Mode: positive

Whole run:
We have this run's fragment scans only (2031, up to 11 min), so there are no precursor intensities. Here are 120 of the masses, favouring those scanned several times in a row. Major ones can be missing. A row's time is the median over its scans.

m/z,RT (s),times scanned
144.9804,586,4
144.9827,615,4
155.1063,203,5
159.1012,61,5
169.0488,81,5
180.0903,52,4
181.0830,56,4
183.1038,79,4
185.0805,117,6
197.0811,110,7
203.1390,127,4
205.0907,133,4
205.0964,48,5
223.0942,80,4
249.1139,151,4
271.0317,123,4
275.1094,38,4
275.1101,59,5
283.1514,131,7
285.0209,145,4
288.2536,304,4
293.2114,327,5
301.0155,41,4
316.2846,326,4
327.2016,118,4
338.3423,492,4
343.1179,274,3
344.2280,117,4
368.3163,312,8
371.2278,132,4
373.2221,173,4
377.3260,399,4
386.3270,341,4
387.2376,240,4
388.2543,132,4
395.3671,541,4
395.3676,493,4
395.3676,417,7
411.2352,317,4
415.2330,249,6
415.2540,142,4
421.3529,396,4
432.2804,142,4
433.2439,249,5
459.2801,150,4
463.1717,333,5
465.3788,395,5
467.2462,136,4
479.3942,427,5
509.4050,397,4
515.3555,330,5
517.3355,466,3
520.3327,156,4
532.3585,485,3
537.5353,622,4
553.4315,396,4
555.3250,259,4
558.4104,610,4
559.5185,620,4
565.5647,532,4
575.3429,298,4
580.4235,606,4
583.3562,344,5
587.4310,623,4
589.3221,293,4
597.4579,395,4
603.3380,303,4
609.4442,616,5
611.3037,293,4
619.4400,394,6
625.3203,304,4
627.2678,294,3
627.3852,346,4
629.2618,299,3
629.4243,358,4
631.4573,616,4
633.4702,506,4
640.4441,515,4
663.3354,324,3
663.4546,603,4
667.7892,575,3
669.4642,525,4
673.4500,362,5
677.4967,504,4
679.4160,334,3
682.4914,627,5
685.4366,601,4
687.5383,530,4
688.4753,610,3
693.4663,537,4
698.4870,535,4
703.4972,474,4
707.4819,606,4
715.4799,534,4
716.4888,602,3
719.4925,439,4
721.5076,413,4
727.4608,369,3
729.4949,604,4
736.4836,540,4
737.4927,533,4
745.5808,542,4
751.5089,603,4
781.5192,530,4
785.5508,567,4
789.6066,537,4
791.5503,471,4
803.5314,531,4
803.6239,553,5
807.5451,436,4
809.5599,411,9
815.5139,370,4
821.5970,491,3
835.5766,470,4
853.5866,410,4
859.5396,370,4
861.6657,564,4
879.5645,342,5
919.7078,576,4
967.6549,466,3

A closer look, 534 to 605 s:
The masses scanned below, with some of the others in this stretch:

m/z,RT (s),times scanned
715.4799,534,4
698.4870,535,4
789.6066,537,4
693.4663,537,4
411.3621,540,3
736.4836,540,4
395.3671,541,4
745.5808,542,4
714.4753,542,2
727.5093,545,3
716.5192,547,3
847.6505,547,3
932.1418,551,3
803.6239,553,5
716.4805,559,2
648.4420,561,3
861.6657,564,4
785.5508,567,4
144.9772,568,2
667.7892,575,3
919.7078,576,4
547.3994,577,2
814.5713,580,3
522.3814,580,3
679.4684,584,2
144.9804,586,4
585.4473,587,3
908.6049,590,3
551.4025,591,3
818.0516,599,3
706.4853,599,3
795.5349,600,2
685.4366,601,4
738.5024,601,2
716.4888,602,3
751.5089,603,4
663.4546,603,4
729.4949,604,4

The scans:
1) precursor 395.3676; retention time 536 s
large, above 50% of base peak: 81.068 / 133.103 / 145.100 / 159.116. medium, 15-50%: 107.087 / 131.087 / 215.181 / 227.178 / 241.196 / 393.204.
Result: Small ions: 159.116 C12H15+, 145.100 C11H13+.

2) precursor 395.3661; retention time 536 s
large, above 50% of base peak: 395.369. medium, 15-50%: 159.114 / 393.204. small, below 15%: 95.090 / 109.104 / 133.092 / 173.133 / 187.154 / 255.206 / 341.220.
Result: Small ions: 173.133 C13H17+.

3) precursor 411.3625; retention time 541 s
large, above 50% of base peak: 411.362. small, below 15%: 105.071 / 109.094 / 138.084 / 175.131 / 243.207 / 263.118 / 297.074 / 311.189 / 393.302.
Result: Composition C29H47O+; not identified further. A better scan would help confirm this.

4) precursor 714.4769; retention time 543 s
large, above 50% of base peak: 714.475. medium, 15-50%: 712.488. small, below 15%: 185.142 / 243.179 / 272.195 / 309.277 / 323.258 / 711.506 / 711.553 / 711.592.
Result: Unknown.

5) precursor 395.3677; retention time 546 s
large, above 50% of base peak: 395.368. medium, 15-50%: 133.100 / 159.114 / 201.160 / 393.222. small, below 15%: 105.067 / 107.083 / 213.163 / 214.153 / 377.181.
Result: Composition C29H47+; not identified further. A better scan would help confirm this.

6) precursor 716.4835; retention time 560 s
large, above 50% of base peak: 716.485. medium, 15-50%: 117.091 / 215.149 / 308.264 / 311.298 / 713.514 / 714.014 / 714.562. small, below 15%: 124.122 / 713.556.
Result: Ion formula probably C38H71NO9P+. A better scan would help confirm this.

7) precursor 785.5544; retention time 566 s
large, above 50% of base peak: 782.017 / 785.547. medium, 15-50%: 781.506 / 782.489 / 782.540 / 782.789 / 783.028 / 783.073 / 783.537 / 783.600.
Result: No annotation.

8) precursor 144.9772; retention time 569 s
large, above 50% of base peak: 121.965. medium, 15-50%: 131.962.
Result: Reads as inorganic or metal-containing ion. Confidence 0.80.

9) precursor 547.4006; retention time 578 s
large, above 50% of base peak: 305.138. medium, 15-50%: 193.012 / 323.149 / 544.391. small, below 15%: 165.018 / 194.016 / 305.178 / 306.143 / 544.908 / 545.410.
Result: Ion C33H55O6+, likely [M+H]+ of C33H54O6; structure open. Confidence 0.84.
Assigned peaks: 165.018 C8H5O4+; 193.012 C9H5O5+; 305.138 C17H21O5+; 323.149 C17H23O6+

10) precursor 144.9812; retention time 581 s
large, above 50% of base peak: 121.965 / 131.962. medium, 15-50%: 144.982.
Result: Reads as inorganic or metal-containing ion. Confidence 0.80.

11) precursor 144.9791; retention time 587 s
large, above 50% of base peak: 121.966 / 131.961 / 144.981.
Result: Reads as inorganic or metal-containing ion. Confidence 0.80.

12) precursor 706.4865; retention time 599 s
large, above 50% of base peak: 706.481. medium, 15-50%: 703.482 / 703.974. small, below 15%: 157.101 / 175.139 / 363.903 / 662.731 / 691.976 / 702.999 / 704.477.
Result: Small ions: 157.101 C12H13+.

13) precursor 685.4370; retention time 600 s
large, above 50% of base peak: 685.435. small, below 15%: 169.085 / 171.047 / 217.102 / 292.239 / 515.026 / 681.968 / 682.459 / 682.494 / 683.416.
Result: Composition C42H63NaO4P+; not identified further. This ion alone may not settle the call.

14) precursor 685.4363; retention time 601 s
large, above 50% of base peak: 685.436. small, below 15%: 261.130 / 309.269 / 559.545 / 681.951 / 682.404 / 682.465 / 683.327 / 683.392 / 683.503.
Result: Composition C42H63NaO4P+; not identified further. This ion alone may not settle the call.

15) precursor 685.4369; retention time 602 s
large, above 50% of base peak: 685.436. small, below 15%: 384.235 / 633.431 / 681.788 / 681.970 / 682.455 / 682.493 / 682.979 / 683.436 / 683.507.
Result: Composition C42H63NaO4P+; not identified further. This ion alone may not settle the call.

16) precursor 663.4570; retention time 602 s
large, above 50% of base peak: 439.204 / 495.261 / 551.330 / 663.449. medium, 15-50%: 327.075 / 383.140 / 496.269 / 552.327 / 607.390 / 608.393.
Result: Likely Tris(2,4-di-tert-butylphenyl)phosphate, CC(C)(C)c1ccc(OP(=O)(Oc2ccc(C(C)(C)C)cc2C(C)(C)C)Oc2ccc(C(C)(C)C)cc2C(C)(C)C)c(C(C)(C)C)c1 (C42H63O4P, [M+H]+).

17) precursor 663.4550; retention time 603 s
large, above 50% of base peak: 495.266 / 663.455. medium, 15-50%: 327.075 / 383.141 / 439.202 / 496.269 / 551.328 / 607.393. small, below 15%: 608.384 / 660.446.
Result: Likely Tris(2,4-di-tert-butylphenyl)phosphate, CC(C)(C)c1ccc(OP(=O)(Oc2ccc(C(C)(C)C)cc2C(C)(C)C)Oc2ccc(C(C)(C)C)cc2C(C)(C)C)c(C(C)(C)C)c1 (C42H63O4P, [M+H]+). Confidence 0.80.
Assigned peaks: 383.141 C22H24O4P+; 439.202 C26H32O4P+; 495.266 C30H40O4P+; 551.328 C34H48O4P+; 663.455 C42H64O4P+ precursor
Ranked candidates for C42H63O4P [M+H]+: 0.80 Tris(2,4-di-tert-butylphenyl)phosphate, CC(C)(C)c1ccc(OP(=O)(Oc2ccc(C(C)(C)C)cc2C(C)(C)C)Oc2ccc(C(C)(C)C)cc2C(C)(C)C)c(C(C)(C)C)c1; 0.20 none of these

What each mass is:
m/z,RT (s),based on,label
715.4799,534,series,"likely an ethoxylated polymer, one of a series with steps of C2H4O"
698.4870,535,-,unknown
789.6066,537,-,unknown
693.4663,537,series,"likely an ethoxylated polymer, one of a series with steps of C2H4O"
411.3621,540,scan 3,probably C29H47O+
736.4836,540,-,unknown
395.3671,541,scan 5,probably C29H47+
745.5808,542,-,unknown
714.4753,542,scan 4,unknown
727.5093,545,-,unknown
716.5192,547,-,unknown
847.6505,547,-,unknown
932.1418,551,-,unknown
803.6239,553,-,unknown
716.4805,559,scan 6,tentatively C38H71NO9P+
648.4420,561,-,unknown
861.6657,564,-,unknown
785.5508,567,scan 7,unknown
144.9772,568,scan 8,probably an inorganic or metal-containing ion
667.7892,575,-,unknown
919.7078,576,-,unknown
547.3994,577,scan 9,probably C33H54O6 [M+H]+
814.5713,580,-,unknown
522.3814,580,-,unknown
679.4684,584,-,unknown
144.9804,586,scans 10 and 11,probably an inorganic or metal-containing ion
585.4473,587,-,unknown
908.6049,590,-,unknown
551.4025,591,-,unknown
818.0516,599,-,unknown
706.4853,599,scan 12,unknown
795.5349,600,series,"likely an ethoxylated polymer, one of a series with steps of C2H4O"
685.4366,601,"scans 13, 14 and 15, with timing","probably [M+Na]+ of the molecule that gives 663.4546 (likely Tris(2,4-di-tert-butylphenyl)phosphate), usually a lab contaminant"
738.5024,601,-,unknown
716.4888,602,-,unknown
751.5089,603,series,"likely an ethoxylated polymer, one of a series with steps of C2H4O"
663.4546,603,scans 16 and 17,"likely Tris(2,4-di-tert-butylphenyl)phosphate, C42H63O4P [M+H]+, usually a lab contaminant"
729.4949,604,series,"likely an ethoxylated polymer, one of a series with steps of C2H4O"

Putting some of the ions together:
- At 603 s, 2 masses probably come from one molecule, likely Tris(2,4-di-tert-butylphenyl)phosphate (C42H63O4P), usually a lab contaminant: 663.4546 [M+H]+ and 685.4366 [M+Na]+.